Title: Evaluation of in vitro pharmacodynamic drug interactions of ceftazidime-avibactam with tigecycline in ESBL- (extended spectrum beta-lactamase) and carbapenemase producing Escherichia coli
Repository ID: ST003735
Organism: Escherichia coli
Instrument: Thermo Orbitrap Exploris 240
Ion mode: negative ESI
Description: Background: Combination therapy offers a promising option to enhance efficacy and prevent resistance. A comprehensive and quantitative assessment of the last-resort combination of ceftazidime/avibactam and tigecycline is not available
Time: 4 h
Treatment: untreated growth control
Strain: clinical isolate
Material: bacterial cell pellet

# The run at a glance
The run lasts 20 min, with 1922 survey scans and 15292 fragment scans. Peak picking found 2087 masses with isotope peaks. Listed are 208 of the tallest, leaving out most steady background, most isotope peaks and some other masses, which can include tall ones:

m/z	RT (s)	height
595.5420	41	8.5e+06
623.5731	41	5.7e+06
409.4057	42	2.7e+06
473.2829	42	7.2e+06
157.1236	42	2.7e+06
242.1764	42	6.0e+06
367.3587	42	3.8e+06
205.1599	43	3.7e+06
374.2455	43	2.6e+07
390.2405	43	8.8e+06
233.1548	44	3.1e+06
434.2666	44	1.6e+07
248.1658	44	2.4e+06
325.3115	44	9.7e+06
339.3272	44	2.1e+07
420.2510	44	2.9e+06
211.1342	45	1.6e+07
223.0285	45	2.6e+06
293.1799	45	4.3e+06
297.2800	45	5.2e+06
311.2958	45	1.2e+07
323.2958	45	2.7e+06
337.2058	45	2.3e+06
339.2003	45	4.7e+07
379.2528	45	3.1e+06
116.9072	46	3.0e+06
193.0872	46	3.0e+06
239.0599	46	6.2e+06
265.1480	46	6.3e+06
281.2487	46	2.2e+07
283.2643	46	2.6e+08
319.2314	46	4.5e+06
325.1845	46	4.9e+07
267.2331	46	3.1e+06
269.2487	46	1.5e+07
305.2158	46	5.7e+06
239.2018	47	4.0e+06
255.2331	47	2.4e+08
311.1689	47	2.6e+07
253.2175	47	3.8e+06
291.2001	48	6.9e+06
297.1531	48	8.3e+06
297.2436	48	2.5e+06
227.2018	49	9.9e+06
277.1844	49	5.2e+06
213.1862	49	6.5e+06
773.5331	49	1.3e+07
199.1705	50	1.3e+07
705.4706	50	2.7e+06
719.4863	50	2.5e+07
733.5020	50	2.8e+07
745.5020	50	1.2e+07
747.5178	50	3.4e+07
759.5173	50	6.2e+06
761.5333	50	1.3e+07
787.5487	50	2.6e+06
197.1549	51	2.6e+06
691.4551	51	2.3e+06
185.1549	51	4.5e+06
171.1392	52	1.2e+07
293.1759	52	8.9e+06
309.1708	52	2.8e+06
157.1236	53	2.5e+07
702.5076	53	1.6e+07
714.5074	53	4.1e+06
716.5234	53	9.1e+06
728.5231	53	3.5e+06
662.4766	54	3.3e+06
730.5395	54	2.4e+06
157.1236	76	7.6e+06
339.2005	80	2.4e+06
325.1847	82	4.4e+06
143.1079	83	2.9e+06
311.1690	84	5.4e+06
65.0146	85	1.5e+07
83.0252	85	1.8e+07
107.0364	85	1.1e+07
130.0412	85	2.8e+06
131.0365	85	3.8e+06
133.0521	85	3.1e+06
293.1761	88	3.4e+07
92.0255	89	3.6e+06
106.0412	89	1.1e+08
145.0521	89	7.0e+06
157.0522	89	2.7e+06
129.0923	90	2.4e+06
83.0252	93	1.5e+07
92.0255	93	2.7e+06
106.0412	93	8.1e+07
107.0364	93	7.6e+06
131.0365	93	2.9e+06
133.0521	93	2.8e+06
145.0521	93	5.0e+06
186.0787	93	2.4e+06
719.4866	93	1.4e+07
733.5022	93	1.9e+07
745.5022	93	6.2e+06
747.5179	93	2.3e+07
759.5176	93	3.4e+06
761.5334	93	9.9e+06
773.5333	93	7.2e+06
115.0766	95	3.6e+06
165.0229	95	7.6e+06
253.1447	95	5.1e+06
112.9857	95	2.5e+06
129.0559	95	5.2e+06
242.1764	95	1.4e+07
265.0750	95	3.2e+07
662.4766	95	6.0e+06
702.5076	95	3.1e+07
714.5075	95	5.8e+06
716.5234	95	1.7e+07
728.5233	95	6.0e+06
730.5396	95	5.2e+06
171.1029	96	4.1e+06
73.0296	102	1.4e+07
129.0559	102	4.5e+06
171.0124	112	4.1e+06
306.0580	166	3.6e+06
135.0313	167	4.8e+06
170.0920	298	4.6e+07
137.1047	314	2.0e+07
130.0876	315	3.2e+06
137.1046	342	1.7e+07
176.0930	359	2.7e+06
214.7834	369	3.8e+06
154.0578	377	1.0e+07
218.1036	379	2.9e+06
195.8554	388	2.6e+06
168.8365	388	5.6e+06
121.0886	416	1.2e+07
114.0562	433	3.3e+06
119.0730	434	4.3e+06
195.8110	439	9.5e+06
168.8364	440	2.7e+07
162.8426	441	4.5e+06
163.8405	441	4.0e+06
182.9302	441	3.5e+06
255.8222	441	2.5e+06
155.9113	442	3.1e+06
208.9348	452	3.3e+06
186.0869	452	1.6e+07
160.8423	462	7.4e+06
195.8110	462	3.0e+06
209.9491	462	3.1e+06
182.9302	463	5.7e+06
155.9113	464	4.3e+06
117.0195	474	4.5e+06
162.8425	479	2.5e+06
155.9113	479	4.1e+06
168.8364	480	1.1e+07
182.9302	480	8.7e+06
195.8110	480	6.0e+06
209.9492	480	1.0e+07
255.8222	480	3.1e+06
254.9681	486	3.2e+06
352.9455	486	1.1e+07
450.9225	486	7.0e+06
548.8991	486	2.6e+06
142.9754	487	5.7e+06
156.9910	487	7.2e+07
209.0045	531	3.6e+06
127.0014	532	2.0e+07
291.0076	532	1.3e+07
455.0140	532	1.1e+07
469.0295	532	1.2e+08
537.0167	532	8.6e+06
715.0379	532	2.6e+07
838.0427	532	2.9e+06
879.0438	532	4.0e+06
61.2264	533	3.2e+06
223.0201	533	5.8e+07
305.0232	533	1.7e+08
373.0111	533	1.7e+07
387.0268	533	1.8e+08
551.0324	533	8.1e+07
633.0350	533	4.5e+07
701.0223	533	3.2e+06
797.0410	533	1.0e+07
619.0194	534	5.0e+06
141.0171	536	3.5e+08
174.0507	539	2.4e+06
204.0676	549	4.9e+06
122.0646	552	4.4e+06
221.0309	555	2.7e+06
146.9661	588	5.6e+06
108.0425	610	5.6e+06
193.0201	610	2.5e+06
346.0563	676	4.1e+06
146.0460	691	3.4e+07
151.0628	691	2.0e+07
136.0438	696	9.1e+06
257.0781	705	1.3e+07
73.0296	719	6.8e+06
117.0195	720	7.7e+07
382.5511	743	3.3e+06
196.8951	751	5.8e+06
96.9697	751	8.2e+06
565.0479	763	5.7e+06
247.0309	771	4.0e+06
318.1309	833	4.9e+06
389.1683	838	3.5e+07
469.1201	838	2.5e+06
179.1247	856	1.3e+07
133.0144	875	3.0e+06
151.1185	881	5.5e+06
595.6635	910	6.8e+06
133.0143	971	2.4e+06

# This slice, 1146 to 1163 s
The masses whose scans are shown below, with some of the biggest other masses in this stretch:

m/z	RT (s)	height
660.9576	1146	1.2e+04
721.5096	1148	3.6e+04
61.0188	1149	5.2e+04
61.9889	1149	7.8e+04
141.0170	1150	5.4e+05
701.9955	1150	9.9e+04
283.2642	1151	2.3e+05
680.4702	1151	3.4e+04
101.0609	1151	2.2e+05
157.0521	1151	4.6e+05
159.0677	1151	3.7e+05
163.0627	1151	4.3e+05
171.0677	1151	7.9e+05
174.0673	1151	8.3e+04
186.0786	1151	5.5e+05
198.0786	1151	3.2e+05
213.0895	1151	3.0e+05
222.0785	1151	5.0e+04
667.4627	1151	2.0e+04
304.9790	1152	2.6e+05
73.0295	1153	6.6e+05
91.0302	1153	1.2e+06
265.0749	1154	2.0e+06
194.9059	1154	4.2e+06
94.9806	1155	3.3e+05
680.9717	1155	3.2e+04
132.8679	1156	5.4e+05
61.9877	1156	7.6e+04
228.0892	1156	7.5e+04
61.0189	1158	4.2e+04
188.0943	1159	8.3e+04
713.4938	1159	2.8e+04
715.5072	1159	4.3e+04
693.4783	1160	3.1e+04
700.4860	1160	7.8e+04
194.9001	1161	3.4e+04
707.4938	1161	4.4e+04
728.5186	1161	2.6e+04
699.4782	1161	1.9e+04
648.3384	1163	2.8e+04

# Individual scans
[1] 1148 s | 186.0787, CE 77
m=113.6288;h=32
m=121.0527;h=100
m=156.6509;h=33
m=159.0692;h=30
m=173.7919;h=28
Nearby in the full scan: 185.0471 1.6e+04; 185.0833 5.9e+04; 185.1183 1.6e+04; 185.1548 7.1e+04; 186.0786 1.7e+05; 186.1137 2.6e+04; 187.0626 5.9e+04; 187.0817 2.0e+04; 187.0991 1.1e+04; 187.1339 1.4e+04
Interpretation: Likely formula C9H9N5 ([M-H]-, ion C9H8N5-). Much of the strong signal is not assigned to this ion.

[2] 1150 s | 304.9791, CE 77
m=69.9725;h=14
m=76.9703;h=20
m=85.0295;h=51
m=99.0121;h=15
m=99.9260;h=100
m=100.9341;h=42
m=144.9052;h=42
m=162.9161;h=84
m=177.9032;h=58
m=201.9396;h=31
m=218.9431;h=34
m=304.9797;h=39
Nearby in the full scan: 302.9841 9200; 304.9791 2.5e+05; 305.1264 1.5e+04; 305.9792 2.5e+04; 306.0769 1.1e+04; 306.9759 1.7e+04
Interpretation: Reads as inorganic or metal-containing ion. Estimated probability 0.80.

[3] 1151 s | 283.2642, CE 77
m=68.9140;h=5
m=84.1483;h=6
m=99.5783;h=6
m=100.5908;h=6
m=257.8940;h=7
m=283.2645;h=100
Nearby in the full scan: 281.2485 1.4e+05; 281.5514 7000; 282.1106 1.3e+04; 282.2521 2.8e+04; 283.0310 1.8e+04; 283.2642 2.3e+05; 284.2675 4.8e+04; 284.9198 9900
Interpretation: Ion formula C18H35O2-; adduct and structure open. This scan alone may not settle the call.

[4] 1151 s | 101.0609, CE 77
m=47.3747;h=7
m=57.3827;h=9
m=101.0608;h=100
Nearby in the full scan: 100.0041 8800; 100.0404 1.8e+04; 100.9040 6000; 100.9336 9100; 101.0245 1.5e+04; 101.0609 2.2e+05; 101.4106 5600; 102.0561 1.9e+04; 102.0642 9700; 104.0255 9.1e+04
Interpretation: Ion formula C5H9O2-; adduct and structure open. This scan alone may not settle the call.

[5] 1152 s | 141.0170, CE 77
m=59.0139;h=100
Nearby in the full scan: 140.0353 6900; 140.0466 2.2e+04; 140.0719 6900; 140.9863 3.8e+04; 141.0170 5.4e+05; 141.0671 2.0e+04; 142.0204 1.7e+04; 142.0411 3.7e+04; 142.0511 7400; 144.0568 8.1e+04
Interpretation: Ion formula probably C4H6NaO4-. Another ion of the same compound would help confirm this. Estimated probability 0.79.
Peaks:
59.0139 C2H3O2-

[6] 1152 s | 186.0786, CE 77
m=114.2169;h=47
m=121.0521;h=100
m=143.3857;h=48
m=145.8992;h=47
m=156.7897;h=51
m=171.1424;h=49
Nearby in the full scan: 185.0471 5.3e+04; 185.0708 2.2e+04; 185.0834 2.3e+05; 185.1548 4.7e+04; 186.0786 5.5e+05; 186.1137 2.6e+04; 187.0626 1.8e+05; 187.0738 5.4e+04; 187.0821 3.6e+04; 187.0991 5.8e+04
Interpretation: Ion formula probably C9H8N5-. Much of the strong signal is not assigned to this ion.

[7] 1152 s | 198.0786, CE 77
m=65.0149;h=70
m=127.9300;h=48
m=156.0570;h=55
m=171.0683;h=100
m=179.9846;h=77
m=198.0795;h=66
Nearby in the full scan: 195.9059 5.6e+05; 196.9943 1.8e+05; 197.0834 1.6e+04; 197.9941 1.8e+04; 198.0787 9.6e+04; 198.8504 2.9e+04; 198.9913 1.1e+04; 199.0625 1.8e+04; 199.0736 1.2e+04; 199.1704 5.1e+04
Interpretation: Ion formula probably C10H8N5-. Estimated probability 0.78.
Peaks:
65.0149 C3HN2-
156.0570 C9H6N3-
171.0683 C9H7N4-
198.0795 C10H8N5- (precursor)

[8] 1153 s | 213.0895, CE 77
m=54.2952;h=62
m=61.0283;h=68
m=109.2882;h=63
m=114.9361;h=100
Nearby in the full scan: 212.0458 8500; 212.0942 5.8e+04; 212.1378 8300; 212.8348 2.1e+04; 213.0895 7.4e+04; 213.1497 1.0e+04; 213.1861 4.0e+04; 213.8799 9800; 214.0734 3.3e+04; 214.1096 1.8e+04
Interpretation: Ion formula probably C10H9N6-. This scan alone may not settle the call. Much of the strong signal is not assigned to this ion.

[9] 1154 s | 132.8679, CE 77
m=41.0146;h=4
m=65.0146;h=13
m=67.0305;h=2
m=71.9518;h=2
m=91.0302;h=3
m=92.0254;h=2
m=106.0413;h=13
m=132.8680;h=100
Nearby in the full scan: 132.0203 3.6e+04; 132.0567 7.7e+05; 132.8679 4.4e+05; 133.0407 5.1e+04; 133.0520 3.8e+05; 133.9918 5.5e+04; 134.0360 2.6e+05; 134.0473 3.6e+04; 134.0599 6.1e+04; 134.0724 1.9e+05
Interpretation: Unassigned. The spectrum may be mixed.

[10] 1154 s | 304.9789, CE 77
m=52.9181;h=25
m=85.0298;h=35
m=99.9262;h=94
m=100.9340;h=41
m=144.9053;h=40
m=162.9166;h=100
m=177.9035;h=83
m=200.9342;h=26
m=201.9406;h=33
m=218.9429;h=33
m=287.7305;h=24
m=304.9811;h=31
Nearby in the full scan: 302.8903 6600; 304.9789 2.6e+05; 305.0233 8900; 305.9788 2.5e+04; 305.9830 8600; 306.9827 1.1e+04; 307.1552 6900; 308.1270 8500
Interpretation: Reads as inorganic or metal-containing ion. Estimated probability 0.80.

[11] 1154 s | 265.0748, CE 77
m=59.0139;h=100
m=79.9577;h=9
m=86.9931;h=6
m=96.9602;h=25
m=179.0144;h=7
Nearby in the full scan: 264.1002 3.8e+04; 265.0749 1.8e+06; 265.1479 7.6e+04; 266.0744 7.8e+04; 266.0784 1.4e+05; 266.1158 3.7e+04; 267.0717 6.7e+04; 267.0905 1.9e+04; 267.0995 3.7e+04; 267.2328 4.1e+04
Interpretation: Ion formula probably C10H17O6S-. This scan alone may not settle the call. Estimated probability 0.87.
Peaks:
59.0139 C2H3O2-
96.9602 HO4S-

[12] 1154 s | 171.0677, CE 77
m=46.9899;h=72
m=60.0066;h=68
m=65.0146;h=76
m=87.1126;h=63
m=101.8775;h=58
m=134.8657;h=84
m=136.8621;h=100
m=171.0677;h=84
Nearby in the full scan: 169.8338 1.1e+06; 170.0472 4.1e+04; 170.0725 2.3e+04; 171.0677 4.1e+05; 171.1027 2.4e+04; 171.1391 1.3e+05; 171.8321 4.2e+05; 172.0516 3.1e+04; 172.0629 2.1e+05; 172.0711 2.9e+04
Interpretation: Ion formula C9H7N4-; adduct and structure open. This scan alone may not settle the call. Much of the strong signal is not assigned to this ion.

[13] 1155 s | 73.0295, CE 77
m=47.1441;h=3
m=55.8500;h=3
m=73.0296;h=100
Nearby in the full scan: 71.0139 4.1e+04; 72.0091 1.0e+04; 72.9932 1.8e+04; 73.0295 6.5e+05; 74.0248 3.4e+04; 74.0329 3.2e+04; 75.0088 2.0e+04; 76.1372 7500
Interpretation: Ion formula probably C3H5O2-. This scan alone may not settle the call.

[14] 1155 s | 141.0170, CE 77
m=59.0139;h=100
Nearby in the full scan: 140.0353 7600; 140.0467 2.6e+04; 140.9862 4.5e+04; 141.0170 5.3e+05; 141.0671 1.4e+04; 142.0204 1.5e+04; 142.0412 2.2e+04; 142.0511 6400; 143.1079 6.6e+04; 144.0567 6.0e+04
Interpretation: Ion formula probably C4H6NaO4-. Another ion of the same compound would help confirm this. Estimated probability 0.75.
Peaks:
59.0139 C2H3O2-

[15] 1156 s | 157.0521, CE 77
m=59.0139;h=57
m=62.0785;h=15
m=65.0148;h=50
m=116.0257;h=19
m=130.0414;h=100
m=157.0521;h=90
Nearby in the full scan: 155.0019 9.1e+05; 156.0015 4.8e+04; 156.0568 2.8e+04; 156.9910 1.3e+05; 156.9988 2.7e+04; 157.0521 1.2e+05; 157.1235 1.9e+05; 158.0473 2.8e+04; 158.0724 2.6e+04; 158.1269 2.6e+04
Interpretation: Likely formula C8H6N4 ([M-H]-, ion C8H5N4-). Estimated probability 0.91.
Candidates for C8H6N4 [M-H]-, with the chance of each:
[3-(cyanoamino)phenyl]cyanamide, N#CNc1cccc(NC#N)c1 (6%)
[2-(cyanoamino)phenyl]cyanamide, N#CNc1ccccc1NC#N (6%)
quinoxaline-2,3-diimine, N=C1N=c2ccccc2=NC1=N (5%)
[4-(cyanoamino)phenyl]cyanamide, N#CNc1ccc(NC#N)cc1 (4%)
none of these (79%)
Peaks:
65.0148 C3HN2-
130.0414 C7H4N3-
157.0521 C8H5N4- (precursor)

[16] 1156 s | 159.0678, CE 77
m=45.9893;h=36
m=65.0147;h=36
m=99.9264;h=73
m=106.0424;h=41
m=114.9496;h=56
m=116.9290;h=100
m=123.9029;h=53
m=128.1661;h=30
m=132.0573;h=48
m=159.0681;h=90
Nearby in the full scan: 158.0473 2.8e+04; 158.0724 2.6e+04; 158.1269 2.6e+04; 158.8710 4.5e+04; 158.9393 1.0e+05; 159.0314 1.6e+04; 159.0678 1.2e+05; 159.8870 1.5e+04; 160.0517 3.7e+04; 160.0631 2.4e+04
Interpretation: Ion formula probably C8H7N4-. This scan alone may not settle the call. Much of the strong signal is not assigned to this ion. The spectrum may be mixed.

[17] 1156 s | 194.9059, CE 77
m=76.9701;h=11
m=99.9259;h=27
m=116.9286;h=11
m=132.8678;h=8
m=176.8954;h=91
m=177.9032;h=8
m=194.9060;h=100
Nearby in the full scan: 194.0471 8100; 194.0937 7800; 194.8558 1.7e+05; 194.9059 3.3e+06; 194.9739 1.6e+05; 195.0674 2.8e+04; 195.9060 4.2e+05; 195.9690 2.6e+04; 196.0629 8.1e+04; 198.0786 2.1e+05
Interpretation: Reads as inorganic or metal-containing ion. Estimated probability 0.80.

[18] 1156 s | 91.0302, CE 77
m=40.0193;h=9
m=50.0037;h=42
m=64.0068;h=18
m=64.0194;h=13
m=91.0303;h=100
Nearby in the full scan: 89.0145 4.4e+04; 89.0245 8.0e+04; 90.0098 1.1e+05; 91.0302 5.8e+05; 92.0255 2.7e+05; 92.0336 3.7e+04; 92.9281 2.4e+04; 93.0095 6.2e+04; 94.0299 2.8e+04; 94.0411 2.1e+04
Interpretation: Ion formula C5H3N2-; adduct and structure open. Estimated probability 1.00.
Peaks:
50.0037 C3N-
64.0068 C3N2-•
64.0194 C4H2N-
91.0303 C5H3N2- (precursor)

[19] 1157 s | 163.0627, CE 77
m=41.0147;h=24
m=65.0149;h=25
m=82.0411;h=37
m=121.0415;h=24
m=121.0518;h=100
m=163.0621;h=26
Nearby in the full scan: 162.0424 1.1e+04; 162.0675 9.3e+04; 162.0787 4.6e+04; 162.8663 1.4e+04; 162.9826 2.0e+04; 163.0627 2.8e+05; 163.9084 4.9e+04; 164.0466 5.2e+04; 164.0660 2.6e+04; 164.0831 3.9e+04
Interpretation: Likely formula C7H8N4O ([M-H]-, ion C7H7N4O-). Estimated probability 0.99.
Peaks:
65.0149 C3HN2-
82.0411 C3H4N3-
121.0415 C6H5N2O-
121.0518 C5H5N4-
163.0621 C7H7N4O- (precursor)

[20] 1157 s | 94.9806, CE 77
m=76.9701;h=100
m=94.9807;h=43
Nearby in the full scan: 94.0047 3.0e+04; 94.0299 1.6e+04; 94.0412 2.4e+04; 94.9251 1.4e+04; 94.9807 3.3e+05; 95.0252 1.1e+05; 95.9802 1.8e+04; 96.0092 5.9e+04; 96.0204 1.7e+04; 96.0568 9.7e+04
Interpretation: Ion formula CH3O3S-; adduct and structure open. This scan alone may not settle the call. Estimated probability 0.92.
Candidates for CH4O3S [M-H]-, with the chance of each:
C=S(=O)(O)O (7%)
Methanesulfonic acid, CS(=O)(=O)O (6%)
hydroxymethanesulfinic acid, O=S(O)CO (3%)
none of these (84%)
Peaks:
76.9701 CHO2S-
94.9807 CH3O3S- (precursor)

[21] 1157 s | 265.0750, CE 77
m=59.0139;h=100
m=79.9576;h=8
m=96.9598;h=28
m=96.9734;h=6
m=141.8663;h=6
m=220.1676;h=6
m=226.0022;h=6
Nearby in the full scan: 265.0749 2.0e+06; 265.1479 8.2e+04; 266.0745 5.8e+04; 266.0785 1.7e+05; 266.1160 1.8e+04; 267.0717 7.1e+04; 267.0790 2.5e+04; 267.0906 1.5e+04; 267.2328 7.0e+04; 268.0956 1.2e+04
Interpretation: Ion formula probably C10H17O6S-. This scan alone may not settle the call. Estimated probability 0.87.
Peaks:
59.0139 C2H3O2-
96.9598 HO4S-

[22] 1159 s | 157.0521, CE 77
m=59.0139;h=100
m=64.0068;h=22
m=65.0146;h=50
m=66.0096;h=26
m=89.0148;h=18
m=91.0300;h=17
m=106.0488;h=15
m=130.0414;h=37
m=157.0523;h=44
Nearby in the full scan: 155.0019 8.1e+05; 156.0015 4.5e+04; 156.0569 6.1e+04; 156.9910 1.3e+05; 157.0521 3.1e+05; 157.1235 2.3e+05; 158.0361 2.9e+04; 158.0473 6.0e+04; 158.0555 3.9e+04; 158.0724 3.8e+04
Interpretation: Ion formula probably C8H5N4-. Estimated probability 0.65. The spectrum may be mixed.
Candidates for C8H6N4 [M-H]-, with the chance of each:
butane-1,1,4,4-tetracarbonitrile, N#CC(C#N)CCC(C#N)C#N (9%)
1H-benzimidazol-2-ylcyanamide, N#CNc1nc2ccccc2[nH]1 (7%)
5,6-dimethylpyrazine-2,3-dicarbonitrile, Cc1nc(C#N)c(C#N)nc1C (6%)
2,2'-Bipyrimidine, c1cnc(-c2ncccn2)nc1 (4%)
quinoxaline-2,3-diimine, N=C1N=c2ccccc2=NC1=N (3%)
none of these (71%)
Peaks:
64.0068 C3N2-•
65.0146 C3HN2-
91.0300 C5H3N2-
130.0414 C7H4N3-
157.0523 C8H5N4- (precursor)

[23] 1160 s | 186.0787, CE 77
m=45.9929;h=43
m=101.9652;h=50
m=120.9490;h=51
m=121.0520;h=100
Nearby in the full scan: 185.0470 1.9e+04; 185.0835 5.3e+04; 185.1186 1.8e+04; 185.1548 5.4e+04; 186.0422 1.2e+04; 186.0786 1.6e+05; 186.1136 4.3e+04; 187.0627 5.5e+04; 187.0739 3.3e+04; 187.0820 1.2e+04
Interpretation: Ion formula probably C9H8N5-. Much of the strong signal is not assigned to this ion.

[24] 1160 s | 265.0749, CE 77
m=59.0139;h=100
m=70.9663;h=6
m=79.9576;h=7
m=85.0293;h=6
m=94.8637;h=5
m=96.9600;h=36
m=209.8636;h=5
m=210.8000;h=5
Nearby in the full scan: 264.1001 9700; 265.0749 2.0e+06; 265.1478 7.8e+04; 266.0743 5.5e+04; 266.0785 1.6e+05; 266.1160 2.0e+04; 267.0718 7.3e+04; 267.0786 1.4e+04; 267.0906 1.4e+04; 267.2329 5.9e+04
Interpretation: Ion formula C10H17O6S-; adduct and structure open. This scan alone may not settle the call. Estimated probability 0.93.
Peaks:
59.0139 C2H3O2-
85.0293 C4H5O2-
96.9600 HO4S-

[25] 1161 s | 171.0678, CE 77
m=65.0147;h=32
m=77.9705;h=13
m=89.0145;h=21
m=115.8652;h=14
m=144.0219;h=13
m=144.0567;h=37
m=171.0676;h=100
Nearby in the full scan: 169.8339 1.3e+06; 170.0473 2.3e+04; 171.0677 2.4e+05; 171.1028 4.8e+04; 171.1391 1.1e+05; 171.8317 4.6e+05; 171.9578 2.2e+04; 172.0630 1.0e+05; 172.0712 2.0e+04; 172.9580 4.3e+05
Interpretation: Likely formula C9H8N4 ([M-H]-, ion C9H7N4-). Estimated probability 0.75.
Candidates for C9H8N4 [M-H]-, with the chance of each:
2-ethylpropane-1,1,3,3-tetracarbonitrile, CCC(C(C#N)C#N)C(C#N)C#N (14%)
2-amino-4,6-dimethylpyridine-3,5-dicarbonitrile, Cc1nc(N)c(C#N)c(C)c1C#N (12%)
2,2-dimethylpropane-1,1,3,3-tetracarbonitrile, CC(C)(C(C#N)C#N)C(C#N)C#N (6%)
CCCC(C#N)(C#N)C(C#N)C#N (in silico) (4%)
none of these (64%)
Peaks:
65.0147 C3HN2-
144.0567 C8H6N3-
171.0676 C9H7N4- (precursor)

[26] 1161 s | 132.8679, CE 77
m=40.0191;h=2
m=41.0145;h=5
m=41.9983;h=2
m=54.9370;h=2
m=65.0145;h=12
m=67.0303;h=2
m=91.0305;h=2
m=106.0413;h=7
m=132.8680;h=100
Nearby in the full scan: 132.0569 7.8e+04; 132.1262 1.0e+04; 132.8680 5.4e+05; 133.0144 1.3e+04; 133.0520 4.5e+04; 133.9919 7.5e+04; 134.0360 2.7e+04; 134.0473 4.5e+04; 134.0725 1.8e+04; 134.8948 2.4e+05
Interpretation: Unassigned.

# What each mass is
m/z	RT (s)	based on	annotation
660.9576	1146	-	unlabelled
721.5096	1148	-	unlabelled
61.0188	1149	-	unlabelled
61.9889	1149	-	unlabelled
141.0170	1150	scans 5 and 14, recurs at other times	tentatively C4H6NaO4- (perhaps background, or a peak's tail)
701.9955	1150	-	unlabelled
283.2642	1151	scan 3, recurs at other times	probably C18H35O2- (perhaps background, or a peak's tail)
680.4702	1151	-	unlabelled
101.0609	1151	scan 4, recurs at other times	probably C5H9O2- (perhaps background, or a peak's tail)
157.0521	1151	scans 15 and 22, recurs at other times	probably C8H6N4 [M-H]- (perhaps background, or a peak's tail)
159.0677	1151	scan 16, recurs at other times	tentatively C8H7N4- (the spectrum may be mixed) (perhaps background, or a peak's tail)
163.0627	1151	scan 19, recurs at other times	probably C7H8N4O [M-H]- (perhaps background, or a peak's tail)
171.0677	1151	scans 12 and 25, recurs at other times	probably C9H8N4 [M-H]- (perhaps background, or a peak's tail)
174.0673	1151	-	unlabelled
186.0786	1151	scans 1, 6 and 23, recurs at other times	probably C9H9N5 [M-H]- (the spectrum may be mixed) (perhaps background, or a peak's tail)
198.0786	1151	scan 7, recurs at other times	tentatively C10H8N5- (perhaps background, or a peak's tail)
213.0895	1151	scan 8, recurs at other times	tentatively C10H9N6- (the spectrum may be mixed) (perhaps background, or a peak's tail)
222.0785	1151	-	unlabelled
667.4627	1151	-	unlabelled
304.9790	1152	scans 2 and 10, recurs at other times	probably an inorganic or metal-containing ion (perhaps background, or a peak's tail)
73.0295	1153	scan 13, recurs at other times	tentatively C3H5O2- (perhaps background, or a peak's tail)
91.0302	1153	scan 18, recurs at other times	C5H3N2- (perhaps background, or a peak's tail)
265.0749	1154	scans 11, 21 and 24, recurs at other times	tentatively C10H17O6S- (perhaps background, or a peak's tail)
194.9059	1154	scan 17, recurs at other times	probably an inorganic or metal-containing ion (perhaps background, or a peak's tail)
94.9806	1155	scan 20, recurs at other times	probably CH3O3S- (perhaps background, or a peak's tail)
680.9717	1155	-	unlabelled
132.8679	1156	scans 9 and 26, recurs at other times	unlabelled (perhaps background, or a peak's tail)
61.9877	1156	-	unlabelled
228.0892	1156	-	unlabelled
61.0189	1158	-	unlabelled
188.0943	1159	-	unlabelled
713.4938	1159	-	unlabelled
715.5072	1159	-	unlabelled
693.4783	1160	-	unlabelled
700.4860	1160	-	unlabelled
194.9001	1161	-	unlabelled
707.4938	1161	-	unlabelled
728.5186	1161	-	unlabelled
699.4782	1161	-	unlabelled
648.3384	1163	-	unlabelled